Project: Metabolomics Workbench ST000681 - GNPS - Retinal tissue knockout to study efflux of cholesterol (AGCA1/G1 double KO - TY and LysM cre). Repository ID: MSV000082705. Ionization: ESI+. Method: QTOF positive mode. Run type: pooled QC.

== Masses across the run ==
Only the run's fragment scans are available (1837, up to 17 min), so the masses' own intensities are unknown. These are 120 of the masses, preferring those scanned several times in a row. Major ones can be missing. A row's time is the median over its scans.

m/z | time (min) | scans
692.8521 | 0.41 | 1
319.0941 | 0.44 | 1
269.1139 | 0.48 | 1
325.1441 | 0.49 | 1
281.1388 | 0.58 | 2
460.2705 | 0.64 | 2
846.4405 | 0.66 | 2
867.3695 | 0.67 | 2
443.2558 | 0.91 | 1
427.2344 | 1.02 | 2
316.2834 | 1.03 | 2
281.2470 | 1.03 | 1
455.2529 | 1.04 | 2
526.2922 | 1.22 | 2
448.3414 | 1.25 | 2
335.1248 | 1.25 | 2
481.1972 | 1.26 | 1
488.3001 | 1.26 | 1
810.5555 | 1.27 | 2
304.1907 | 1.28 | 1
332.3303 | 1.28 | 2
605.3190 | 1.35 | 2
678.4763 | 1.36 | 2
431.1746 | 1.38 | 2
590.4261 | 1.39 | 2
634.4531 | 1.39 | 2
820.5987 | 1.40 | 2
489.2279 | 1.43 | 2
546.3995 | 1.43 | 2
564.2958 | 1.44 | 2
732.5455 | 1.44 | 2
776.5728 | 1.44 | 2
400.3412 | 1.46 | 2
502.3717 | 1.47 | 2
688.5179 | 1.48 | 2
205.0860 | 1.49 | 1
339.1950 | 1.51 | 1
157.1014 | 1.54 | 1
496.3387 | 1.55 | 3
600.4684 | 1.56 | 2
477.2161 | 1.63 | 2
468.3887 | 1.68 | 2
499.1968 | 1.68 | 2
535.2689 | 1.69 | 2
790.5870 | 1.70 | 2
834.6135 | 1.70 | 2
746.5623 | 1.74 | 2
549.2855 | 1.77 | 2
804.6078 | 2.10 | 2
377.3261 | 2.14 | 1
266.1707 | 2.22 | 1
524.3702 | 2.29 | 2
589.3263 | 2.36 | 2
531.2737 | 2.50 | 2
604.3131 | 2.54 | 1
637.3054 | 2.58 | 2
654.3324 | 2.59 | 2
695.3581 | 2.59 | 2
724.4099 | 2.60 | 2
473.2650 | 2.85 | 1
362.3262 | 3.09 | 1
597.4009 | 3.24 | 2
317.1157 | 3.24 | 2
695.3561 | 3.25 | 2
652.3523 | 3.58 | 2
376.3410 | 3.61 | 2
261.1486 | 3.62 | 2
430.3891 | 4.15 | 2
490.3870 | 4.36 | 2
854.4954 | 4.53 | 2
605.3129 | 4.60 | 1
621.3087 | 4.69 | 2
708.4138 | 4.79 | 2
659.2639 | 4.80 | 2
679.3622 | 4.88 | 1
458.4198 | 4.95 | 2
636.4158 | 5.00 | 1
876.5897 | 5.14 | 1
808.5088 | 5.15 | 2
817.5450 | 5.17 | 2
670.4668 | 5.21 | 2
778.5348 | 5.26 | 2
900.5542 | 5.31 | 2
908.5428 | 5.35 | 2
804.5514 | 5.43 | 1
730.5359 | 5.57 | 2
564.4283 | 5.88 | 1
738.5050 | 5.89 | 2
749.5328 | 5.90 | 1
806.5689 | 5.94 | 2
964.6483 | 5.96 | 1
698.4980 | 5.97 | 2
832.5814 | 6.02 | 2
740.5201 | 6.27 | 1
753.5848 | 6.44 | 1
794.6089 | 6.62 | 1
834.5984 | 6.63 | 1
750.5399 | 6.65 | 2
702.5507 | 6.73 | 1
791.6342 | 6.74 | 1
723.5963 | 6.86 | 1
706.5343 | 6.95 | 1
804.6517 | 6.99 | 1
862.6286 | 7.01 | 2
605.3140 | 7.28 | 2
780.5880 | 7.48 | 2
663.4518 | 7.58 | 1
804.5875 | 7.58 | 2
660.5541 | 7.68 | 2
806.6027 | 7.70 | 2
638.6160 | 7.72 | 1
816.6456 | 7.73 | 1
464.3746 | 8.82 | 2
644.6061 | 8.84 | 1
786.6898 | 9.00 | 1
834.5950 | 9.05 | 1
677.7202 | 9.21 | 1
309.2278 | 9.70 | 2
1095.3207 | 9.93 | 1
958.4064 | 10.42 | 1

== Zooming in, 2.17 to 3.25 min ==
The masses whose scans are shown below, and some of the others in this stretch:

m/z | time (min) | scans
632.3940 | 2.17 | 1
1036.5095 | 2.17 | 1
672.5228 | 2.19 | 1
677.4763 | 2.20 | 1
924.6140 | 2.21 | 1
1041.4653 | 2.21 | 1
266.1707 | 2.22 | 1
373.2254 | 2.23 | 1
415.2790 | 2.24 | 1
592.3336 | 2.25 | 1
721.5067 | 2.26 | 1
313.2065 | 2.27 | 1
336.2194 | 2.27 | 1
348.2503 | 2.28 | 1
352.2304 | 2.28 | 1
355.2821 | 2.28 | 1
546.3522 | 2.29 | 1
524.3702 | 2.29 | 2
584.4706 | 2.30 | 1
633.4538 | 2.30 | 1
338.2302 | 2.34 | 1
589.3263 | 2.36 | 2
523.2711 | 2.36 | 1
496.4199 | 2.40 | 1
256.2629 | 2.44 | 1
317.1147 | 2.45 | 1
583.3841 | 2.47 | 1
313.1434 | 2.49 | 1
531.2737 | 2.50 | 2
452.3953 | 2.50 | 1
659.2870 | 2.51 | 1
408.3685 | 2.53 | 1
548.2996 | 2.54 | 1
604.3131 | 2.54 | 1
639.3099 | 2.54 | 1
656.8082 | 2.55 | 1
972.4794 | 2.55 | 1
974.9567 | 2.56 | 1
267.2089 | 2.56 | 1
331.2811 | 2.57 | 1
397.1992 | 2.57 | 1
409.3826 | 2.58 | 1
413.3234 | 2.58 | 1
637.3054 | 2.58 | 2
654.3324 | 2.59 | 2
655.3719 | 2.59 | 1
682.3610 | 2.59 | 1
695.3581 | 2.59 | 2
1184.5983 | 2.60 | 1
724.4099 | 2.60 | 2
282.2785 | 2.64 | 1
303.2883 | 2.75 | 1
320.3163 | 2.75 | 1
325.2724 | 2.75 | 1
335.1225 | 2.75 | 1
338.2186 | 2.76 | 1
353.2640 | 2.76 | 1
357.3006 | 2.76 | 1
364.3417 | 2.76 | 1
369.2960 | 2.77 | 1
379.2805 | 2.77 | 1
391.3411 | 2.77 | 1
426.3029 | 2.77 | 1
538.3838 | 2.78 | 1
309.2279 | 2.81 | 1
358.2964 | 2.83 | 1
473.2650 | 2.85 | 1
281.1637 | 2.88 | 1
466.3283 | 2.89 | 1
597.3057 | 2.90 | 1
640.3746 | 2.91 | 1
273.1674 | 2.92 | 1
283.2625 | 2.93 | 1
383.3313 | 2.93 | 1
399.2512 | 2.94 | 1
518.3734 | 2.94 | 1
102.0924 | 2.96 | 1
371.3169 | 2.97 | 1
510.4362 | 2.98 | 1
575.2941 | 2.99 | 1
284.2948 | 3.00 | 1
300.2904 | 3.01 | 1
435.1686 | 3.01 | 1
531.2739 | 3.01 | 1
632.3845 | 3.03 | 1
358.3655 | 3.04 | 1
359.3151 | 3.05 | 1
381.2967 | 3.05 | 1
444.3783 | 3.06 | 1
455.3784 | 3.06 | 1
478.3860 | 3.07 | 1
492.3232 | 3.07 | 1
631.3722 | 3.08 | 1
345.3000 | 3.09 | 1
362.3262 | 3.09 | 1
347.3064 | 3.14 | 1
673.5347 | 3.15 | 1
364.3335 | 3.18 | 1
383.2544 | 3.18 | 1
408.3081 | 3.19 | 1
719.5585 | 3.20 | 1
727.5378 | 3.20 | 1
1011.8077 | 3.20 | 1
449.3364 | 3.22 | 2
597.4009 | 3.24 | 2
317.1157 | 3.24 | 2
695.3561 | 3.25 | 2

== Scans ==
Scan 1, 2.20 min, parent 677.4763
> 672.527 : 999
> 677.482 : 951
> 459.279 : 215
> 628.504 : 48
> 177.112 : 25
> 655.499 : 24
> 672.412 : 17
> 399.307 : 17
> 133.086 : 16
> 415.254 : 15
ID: Tentative composition C34H70NaO11+. This ion alone may not settle the call.

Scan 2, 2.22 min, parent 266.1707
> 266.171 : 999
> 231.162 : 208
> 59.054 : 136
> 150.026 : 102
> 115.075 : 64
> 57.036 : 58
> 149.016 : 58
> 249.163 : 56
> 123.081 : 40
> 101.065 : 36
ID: No formula scored well. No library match.

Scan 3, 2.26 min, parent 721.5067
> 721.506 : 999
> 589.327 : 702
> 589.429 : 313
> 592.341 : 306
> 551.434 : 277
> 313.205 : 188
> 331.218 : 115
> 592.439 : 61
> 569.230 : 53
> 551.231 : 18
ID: Tentative composition C36H74NaO12+. This ion alone may not settle the call.

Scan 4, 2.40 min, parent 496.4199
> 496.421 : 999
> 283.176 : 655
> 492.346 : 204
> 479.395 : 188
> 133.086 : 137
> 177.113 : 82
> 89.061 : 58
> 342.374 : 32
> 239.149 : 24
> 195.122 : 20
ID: Ion C26H58NO7+, likely [M+NH4]+ of C26H54O7; structure open. Class: Organooxygen compounds.
Peak assignments: m/z 496.421 C26H58NO7+ precursor; m/z 479.395 C26H55O7+ loss of NH3; m/z 342.374 C22H48NO+ loss of C4H10O6; m/z 283.176 C12H27O7+

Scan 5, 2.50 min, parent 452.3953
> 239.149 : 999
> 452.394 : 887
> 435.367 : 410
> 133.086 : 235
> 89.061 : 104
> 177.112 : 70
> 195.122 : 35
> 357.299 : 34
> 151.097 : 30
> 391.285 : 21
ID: Ion C24H54NO6+, likely [M+NH4]+ of C24H50O6; structure open. Class: Organooxygen compounds.
Possible structures for C24H50O6 [M+NH4]+ (probability): CCCCCCCCCCCCCCOCCOCCOCCOCCOCCO (0.43); CCCCCCCCCCCCC(C)OCCOCCOCCOCCOCCO (in silico) (0.05); not listed (0.52)
Peak assignments: m/z 452.394 C24H54NO6+ precursor; m/z 435.367 C24H51O6+ loss of NH3; m/z 239.149 C10H23O6+

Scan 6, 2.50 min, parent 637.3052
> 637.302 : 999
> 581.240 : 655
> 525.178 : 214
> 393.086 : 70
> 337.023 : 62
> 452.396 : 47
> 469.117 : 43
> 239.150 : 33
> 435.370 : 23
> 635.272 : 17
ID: Tentative composition C33H51O8P2+. This ion alone may not settle the call.

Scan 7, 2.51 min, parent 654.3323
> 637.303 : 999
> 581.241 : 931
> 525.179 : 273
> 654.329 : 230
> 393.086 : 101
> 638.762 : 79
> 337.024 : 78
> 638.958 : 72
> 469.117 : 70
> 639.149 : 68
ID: Tentatively CC(C)(C)c1ccc(OP2(=O)OCC3(CO2)COP(=O)(Oc2ccc(C(C)(C)C)cc2C(C)(C)C)OC3)c(C(C)(C)C)c1 (C33H50O8P2, [M+NH4]+).
Possible structures for C33H50O8P2 [M+NH4]+ (probability): CC(C)(C)c1ccc(OP2(=O)OCC3(CO2)COP(=O)(Oc2ccc(C(C)(C)C)cc2C(C)(C)C)OC3)c(C(C)(C)C)c1 (0.63); not listed (0.37)
Peak assignments: m/z 654.329 C33H54NO8P2+ precursor; m/z 637.303 C33H51O8P2+ loss of NH3; m/z 581.241 C29H43O8P2+ loss of C4H11N; m/z 525.179 C25H35O8P2+ loss of C8H19N; m/z 469.117 C21H27O8P2+ loss of C12H27N; m/z 393.086 C15H23O8P2+; m/z 337.024 C11H15O8P2+

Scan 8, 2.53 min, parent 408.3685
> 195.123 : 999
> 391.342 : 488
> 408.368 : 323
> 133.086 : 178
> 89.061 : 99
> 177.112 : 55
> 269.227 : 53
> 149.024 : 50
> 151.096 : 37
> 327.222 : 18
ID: [M+NH4]+ of C22H46O5; a weak lead is 2-[2-[2-(2-tetradecoxyethoxy)ethoxy]ethoxy]ethanol, CCCCCCCCCCCCCCOCCOCCOCCOCCO or something close to it. Class: Organooxygen compounds.
Peak assignments: m/z 408.368 C22H50NO5+ precursor; m/z 391.342 C22H47O5+ loss of NH3; m/z 195.123 C8H19O5+

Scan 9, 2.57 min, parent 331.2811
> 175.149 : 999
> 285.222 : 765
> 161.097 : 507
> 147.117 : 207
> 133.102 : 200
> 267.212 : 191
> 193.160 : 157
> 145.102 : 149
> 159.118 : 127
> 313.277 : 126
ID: No formula scored well. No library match.

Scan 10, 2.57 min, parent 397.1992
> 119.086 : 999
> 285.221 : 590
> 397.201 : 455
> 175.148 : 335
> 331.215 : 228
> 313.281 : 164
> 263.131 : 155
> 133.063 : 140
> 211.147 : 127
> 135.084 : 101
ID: By mass alone: 119.086 C9H11+. No formula scored well. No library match.

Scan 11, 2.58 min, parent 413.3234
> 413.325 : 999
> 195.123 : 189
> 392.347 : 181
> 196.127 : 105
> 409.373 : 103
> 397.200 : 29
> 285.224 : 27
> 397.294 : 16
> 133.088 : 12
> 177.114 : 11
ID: Elutes with scan 8, and the two masses fit one molecule, C22H46O5, as [M+NH4]+ there and [M+Na]+ here. So this ion is probably C22H46NaO5+.

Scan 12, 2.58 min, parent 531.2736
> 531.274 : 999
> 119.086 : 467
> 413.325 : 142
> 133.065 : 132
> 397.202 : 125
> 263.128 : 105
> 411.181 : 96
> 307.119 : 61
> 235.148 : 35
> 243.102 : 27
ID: Tentative composition C33H39O6+. This ion alone may not settle the call.
Peak assignments: m/z 531.274 C33H39O6+ precursor; m/z 411.181 C24H27O6+ loss of C9H12; m/z 397.202 C24H29O5+ loss of C9H10O; m/z 307.119 C16H19O6+; m/z 263.128 C15H19O4+; m/z 243.102 C15H15O3+; m/z 235.148 C18H19+; m/z 133.065 C9H9O+; m/z 119.086 C9H11+

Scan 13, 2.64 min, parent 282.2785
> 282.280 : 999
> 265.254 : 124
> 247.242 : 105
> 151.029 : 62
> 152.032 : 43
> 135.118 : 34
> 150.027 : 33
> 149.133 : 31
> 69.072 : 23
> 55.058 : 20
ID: Probably FA 18:1 amide, C18H35NO, as [M+H]+.
Peak assignments: m/z 282.280 C18H36NO+ precursor; m/z 265.254 C18H33O+ loss of NH3; m/z 247.242 C18H31+ loss of H2O + NH3; m/z 149.133 C11H17+; m/z 135.118 C10H15+

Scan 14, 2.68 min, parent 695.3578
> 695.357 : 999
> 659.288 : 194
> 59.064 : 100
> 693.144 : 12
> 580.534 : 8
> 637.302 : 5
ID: Tentative composition C35H57N2O8P2+. This ion alone may not settle the call.

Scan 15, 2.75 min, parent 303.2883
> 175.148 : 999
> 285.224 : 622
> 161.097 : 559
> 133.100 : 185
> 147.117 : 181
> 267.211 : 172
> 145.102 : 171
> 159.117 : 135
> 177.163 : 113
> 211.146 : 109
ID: No formula scored well. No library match.

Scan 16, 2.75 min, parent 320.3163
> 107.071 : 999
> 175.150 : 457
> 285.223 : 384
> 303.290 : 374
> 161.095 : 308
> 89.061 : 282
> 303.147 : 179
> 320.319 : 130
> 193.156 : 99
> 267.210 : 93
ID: Mass differences fit NH3 to 303.290. By mass alone: 107.071 C4H11O3+. No formula scored well. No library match.

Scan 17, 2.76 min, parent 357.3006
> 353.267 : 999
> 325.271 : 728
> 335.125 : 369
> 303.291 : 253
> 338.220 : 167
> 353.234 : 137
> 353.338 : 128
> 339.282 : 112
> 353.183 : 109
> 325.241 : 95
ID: Tentative composition C21H41O4+. This scan alone may not settle the call. Much of the strong signal is not assigned to this ion.

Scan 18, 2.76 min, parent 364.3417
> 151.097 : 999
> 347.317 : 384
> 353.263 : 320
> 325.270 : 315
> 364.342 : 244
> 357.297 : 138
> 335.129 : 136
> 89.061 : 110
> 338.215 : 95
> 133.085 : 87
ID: Ion C20H46NO4+, likely [M+NH4]+ of C20H42O4; structure open.
Possible structures for C20H42O4 [M+NH4]+ (probability): 2-[2-(2-tetradecoxyethoxy)ethoxy]ethanol, CCCCCCCCCCCCCCOCCOCCOCCO (0.38); not listed (0.62)
Peak assignments: m/z 364.342 C20H46NO4+ precursor; m/z 347.317 C20H43O4+ loss of NH3; m/z 151.097 C6H15O4+

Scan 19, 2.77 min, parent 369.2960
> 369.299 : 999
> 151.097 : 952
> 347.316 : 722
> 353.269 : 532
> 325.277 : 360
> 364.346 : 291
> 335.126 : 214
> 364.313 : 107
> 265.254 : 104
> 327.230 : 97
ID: Appears at about the same time as scan 18, and the two masses fit one molecule, C20H42O4, as [M+NH4]+ there and [M+Na]+ here. The ion is then C20H42NaO4+.

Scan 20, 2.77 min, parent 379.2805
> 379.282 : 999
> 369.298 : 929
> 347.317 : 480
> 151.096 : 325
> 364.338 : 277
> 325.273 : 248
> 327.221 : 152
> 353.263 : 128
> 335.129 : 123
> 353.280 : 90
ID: Tentative composition C21H40NaO4+. This ion alone may not settle the call. Much of the strong signal is not assigned to this ion.

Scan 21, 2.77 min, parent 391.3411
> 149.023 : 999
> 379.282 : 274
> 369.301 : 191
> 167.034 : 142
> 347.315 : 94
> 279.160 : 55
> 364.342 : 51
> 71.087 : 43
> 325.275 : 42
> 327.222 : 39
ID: Tentative composition C22H47O5+. This spectrum alone may not be enough to confirm it.

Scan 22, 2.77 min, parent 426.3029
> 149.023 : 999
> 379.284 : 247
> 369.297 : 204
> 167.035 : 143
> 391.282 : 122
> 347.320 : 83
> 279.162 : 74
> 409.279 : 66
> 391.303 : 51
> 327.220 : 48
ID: Tentative composition C24H44NO3S+.
Peak assignments: m/z 409.279 C24H41O3S+ loss of NH3; m/z 149.023 C8H5O3+

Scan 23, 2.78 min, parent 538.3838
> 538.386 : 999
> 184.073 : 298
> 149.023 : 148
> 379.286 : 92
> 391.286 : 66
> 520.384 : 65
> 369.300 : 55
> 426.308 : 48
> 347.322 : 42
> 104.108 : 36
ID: Fragments are those of a lysophosphatidylcholine. Mass fits LPC 19:0, C27H56NO7P, as [M+H]+.
Peak assignments: m/z 538.386 C27H57NO7P+ precursor; m/z 391.286 C24H39O4+; m/z 369.300 C22H41O4+; m/z 184.073 C5H15NO4P+; m/z 149.023 C8H5O3+

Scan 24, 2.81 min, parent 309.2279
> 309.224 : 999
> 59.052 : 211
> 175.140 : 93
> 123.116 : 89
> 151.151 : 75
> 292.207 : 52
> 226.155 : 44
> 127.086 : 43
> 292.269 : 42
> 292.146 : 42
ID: No formula scored well. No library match.

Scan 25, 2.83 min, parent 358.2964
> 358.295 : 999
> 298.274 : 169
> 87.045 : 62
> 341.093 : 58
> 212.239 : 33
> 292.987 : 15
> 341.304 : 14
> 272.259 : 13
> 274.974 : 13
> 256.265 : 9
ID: The ion is C20H40NO4+.
Peak assignments: m/z 358.295 C20H40NO4+ precursor; m/z 298.274 C18H36NO2+ loss of C2H4O2; m/z 272.259 C16H34NO2+ loss of C4H6O2; m/z 256.265 C16H34NO+ loss of C4H6O3; m/z 212.239 C14H30N+ loss of C6H10O4

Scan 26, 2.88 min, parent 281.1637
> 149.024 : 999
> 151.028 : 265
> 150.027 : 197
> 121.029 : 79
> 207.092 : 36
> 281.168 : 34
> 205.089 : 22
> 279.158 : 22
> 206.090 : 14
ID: Tentative composition C16H23O4+. The selected precursor is its M+2 isotope peak.

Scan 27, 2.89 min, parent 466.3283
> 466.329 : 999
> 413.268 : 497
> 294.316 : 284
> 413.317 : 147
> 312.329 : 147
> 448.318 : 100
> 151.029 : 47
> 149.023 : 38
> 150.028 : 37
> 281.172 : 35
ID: The ion is C23H49NO6P+.

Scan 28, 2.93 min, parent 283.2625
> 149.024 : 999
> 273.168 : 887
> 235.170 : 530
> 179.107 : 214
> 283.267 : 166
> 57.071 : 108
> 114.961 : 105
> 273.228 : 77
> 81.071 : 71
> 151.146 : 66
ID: Ion C18H35O2+, likely [M+H]+ of C18H34O2; structure open. Much of the strong signal is not assigned to this ion.

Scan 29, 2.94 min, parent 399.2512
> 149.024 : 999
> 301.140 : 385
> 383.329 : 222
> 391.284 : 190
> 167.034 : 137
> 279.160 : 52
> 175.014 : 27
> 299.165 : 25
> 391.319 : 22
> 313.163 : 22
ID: Formula candidates: C18H40O7P+, score 0.09. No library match.

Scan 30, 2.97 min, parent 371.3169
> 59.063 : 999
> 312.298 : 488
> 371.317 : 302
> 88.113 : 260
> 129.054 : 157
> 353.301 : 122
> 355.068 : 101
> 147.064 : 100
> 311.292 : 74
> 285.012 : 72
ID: Tentative composition C22H43O4+. This scan alone may not settle the call.

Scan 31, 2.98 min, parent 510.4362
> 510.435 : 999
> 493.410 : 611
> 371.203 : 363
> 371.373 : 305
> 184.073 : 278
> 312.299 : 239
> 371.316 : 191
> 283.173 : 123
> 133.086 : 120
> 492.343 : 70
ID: Mass differences fit NH3 to 493.410. No formula scored well. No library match.

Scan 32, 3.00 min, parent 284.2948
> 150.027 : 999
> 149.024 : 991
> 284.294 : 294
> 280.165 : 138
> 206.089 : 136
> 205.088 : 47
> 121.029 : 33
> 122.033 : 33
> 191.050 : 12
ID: Tentative composition C18H38NO+. Much of the strong signal is not assigned to this ion.

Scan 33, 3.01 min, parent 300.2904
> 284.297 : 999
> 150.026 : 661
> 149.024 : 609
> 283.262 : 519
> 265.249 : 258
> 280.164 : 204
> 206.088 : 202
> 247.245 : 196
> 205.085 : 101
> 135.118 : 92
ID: Appears at about the same time as scan 28, and together they fit one molecule, C18H34O2, as [M+H]+ there and [M+NH4]+ here. That would make the ion C18H38NO2+.

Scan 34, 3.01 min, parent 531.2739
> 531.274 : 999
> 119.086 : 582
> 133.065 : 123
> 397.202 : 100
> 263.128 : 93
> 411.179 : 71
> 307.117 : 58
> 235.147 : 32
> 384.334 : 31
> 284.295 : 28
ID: Tentative composition C33H39O6+. This ion alone may not settle the call.
Peak assignments: m/z 531.274 C33H39O6+ precursor; m/z 411.179 C24H27O6+ loss of C9H12; m/z 397.202 C24H29O5+ loss of C9H10O; m/z 307.117 C16H19O6+; m/z 263.128 C15H19O4+; m/z 235.147 C18H19+; m/z 133.065 C9H9O+; m/z 119.086 C9H11+

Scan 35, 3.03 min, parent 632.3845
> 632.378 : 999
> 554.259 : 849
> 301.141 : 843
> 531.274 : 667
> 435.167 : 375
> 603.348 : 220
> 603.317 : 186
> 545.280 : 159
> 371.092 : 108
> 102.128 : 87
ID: By mass alone: 102.128 C6H16N+. No formula scored well. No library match.

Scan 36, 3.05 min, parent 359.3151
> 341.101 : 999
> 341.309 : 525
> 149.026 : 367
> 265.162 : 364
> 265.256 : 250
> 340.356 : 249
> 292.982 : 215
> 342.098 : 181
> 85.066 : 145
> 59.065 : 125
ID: Tentative composition C21H43O4+. This scan alone may not settle the call.

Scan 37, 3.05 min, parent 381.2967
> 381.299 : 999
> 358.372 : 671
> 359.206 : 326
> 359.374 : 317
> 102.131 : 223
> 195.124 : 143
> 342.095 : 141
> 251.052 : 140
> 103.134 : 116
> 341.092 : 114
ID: Tentative composition C21H42NaO4+. This ion alone may not settle the call. Much of the strong signal is not assigned to this ion.

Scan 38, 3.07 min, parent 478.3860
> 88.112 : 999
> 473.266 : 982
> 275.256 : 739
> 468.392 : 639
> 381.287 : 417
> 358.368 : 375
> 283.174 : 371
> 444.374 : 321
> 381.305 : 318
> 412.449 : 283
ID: Tentative composition C29H52NO4+. This scan alone may not settle the call. Much of the strong signal is not assigned to this ion.

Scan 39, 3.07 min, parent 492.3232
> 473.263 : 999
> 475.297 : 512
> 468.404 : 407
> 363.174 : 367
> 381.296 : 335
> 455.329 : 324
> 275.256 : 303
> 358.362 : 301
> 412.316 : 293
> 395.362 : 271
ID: Mass differences fit NH3 to 475.297. No formula scored well. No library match.

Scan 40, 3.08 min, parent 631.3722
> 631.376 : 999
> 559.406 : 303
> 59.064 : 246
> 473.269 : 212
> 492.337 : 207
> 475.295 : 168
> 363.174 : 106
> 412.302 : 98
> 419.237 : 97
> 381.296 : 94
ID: No formula scored well. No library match.

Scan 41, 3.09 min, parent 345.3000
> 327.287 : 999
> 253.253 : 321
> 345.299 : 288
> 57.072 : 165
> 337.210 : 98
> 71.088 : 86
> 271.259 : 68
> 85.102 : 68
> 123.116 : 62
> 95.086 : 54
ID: The ion is C20H41O4+. This scan alone may not settle the call.

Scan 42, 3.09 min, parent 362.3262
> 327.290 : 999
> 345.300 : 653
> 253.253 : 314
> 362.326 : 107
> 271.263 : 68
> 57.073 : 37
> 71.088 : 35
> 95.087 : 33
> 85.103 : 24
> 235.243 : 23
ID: Probably MG 17:0, C20H40O4, as [M+NH4]+.
Peak assignments: m/z 362.326 C20H44NO4+ precursor; m/z 345.300 C20H41O4+ loss of NH3; m/z 327.290 C20H39O3+ loss of H2O + NH3; m/z 271.263 C17H35O2+ loss of C3H9NO2; m/z 253.253 C17H33O+

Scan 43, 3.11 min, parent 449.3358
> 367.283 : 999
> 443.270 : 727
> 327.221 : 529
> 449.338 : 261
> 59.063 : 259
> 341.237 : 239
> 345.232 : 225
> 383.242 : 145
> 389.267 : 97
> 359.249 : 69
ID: The ion is C26H45N2O4+. This ion alone may not settle the call. Much of the strong signal is not assigned to this ion.

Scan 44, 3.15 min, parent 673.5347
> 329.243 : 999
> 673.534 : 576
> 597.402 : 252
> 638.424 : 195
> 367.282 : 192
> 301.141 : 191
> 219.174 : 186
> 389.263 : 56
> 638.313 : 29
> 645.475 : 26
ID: Formula candidates: C37H73N2O8+, score 0.12. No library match.

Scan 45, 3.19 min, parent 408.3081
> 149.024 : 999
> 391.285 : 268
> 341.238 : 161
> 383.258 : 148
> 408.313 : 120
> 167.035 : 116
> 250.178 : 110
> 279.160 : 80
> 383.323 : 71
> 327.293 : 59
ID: Ion C24H42NO4+, likely [M+NH4]+ of C24H38O4; structure open. Class: Benzene and substituted derivatives.
Peak assignments: m/z 408.313 C24H42NO4+ precursor; m/z 391.285 C24H39O4+ loss of NH3; m/z 279.160 C16H23O4+ loss of C8H19N; m/z 167.035 C8H7O4+; m/z 149.024 C8H5O3+

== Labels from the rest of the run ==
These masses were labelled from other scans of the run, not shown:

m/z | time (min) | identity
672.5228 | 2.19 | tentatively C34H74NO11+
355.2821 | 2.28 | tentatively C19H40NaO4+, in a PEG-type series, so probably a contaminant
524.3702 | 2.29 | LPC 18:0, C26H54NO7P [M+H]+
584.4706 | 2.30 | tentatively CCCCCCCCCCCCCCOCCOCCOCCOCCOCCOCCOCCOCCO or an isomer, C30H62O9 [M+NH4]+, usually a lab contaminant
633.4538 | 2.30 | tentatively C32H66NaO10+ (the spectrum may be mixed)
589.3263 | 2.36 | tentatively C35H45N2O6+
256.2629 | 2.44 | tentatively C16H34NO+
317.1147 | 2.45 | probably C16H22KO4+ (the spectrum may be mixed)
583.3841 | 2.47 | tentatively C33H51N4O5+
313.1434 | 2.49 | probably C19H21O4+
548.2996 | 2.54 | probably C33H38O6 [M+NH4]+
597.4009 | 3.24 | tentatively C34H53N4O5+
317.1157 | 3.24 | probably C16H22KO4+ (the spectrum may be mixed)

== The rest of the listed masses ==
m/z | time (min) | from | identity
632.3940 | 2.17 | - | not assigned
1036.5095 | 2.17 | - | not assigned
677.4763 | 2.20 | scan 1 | tentatively C34H70NaO11+
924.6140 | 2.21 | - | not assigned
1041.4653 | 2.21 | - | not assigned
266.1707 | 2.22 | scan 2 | not assigned
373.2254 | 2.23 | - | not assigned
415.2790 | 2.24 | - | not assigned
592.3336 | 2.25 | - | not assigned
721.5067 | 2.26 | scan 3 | tentatively C36H74NaO12+
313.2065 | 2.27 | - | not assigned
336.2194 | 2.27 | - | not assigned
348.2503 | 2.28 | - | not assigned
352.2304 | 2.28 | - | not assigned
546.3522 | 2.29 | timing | probably [M+Na]+ of the molecule that gives 524.3702 (LPC 18:0)
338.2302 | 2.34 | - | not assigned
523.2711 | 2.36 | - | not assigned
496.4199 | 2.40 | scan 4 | probably C26H54O7 [M+NH4]+, in a PEG-type series, so probably a contaminant
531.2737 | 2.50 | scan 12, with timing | probably [M+H]+ of the molecule that gives 548.2996 (C33H38O6)
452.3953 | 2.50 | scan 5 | probably C24H50O6 [M+NH4]+, in a PEG-type series, so probably a contaminant
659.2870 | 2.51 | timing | probably [M+Na]+ of the molecule that gives 654.3324 (C33H50O8P2), usually a lab contaminant
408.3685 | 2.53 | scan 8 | tentatively 2-[2-[2-(2-tetradecoxyethoxy)ethoxy]ethoxy]ethanol or an isomer, C22H46O5 [M+NH4]+, usually a lab contaminant
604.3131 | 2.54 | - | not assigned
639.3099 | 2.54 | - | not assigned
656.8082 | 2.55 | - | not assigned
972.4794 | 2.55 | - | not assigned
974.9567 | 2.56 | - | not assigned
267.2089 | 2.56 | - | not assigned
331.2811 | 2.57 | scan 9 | not assigned
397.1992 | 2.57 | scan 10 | not assigned
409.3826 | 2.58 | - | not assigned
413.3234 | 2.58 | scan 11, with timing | probably [M+Na]+ of the molecule that gives 408.3685 (C22H46O5), usually a lab contaminant
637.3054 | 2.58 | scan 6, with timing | probably [M+H]+ of the molecule that gives 654.3324 (C33H50O8P2), usually a lab contaminant
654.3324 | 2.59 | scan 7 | tentatively CC(C)(C)c1ccc(OP2(=O)OCC3(CO2)COP(=O)(Oc2ccc(C(C)(C)C)cc2C(C)(C)C)OC3)c(C(C)(C)C)c1, C33H50O8P2 [M+NH4]+, usually a lab contaminant
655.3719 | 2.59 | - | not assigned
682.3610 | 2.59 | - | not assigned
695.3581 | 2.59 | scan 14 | tentatively C35H57N2O8P2+
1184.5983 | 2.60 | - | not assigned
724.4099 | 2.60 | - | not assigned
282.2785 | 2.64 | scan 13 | likely FA 18:1 amide, C18H35NO [M+H]+, usually a lab contaminant
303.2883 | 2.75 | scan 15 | not assigned
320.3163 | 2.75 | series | likely a PEG-type polymer or detergent, in a series with steps of C2H4O
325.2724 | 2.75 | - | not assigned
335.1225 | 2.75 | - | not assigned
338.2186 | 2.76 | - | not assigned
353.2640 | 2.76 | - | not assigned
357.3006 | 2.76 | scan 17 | tentatively C21H41O4+ (the spectrum may be mixed)
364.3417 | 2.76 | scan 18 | probably C20H42O4 [M+NH4]+, in a PEG-type series, so probably a contaminant
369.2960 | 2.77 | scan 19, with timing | probably [M+Na]+ of the molecule that gives 364.3417 (C20H42O4), in a PEG-type series, so probably a contaminant
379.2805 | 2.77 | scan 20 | tentatively C21H40NaO4+ (the spectrum may be mixed)
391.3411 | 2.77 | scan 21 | tentatively C22H47O5+
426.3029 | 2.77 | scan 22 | tentatively C24H44NO3S+
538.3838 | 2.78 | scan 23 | LPC 19:0, C27H56NO7P [M+H]+
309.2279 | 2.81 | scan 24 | not assigned
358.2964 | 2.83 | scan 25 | C20H40NO4+
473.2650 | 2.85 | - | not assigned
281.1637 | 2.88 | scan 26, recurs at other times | perhaps an isotope peak of C16H23O4+ (perhaps background, or a peak's tail)
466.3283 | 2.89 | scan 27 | probably C23H49NO6P+
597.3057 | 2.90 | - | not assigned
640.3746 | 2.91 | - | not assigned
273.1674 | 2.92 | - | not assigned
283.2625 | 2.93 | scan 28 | probably C18H34O2 [M+H]+ (the spectrum may be mixed)
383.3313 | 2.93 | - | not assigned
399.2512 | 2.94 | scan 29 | not assigned
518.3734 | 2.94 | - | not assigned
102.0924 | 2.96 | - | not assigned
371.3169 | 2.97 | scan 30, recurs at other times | tentatively C22H43O4+ (perhaps background, or a peak's tail)
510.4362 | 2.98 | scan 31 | not assigned
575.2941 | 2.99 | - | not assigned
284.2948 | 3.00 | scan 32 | tentatively C18H38NO+ (the spectrum may be mixed)
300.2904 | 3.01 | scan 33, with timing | probably [M+NH4]+ of the molecule that gives 283.2625 (C18H34O2)
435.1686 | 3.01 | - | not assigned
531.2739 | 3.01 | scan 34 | tentatively C33H39O6+
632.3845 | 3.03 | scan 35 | not assigned
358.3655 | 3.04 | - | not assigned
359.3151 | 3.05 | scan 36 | tentatively C21H43O4+
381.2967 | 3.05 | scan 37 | tentatively C21H42NaO4+ (the spectrum may be mixed)
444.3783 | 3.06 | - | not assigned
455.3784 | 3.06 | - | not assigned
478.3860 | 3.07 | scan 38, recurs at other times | tentatively C29H52NO4+ (the spectrum may be mixed) (perhaps background, or a peak's tail)
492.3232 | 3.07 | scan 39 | not assigned
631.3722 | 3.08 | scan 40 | not assigned
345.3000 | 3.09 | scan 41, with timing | probably [M+H]+ of the molecule that gives 362.3262 (likely MG 17:0)
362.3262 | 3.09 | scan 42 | likely MG 17:0, C20H40O4 [M+NH4]+
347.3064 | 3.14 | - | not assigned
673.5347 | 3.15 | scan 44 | not assigned
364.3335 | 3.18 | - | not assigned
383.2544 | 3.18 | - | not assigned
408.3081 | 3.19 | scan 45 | probably C24H38O4 [M+NH4]+
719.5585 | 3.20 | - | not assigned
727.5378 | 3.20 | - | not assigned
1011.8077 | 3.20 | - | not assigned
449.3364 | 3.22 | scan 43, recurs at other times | probably C26H45N2O4+ (the spectrum may be mixed) (perhaps background, or a peak's tail)
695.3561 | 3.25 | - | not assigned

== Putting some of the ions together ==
- At 2.29 min, 2 masses probably come from one molecule, LPC 18:0 (C26H54NO7P): 524.3702 [M+H]+ and 546.3522 [M+Na]+.
- At 2.53 min, 2 masses probably come from one molecule, tentatively 2-[2-[2-(2-tetradecoxyethoxy)ethoxy]ethoxy]ethanol or an isomer (C22H46O5), usually a lab contaminant: 408.3685 [M+NH4]+ and 413.3234 [M+Na]+.
- At 2.54 min, 2 masses probably come from one molecule, C33H38O6: 548.2996 [M+NH4]+ and 531.2737 [M+H]+.
- At 2.59 min, 3 masses probably come from one molecule, tentatively CC(C)(C)c1ccc(OP2(=O)OCC3(CO2)COP(=O)(Oc2ccc(C(C)(C)C)cc2C(C)(C)C)OC3)c(C(C)(C)C)c1 (C33H50O8P2), usually a lab contaminant: 654.3324 [M+NH4]+, 637.3054 [M+H]+ and 659.2870 [M+Na]+.
- At 2.76 min, 2 masses probably come from one molecule, C20H42O4, in a PEG-type series, so probably a contaminant: 364.3417 [M+NH4]+ and 369.2960 [M+Na]+.
- At 2.93 min, 2 masses probably come from one molecule, C18H34O2: 283.2625 [M+H]+ and 300.2904 [M+NH4]+.
- At 3.09 min, 2 masses probably come from one molecule, likely MG 17:0 (C20H40O4): 362.3262 [M+NH4]+ and 345.3000 [M+H]+.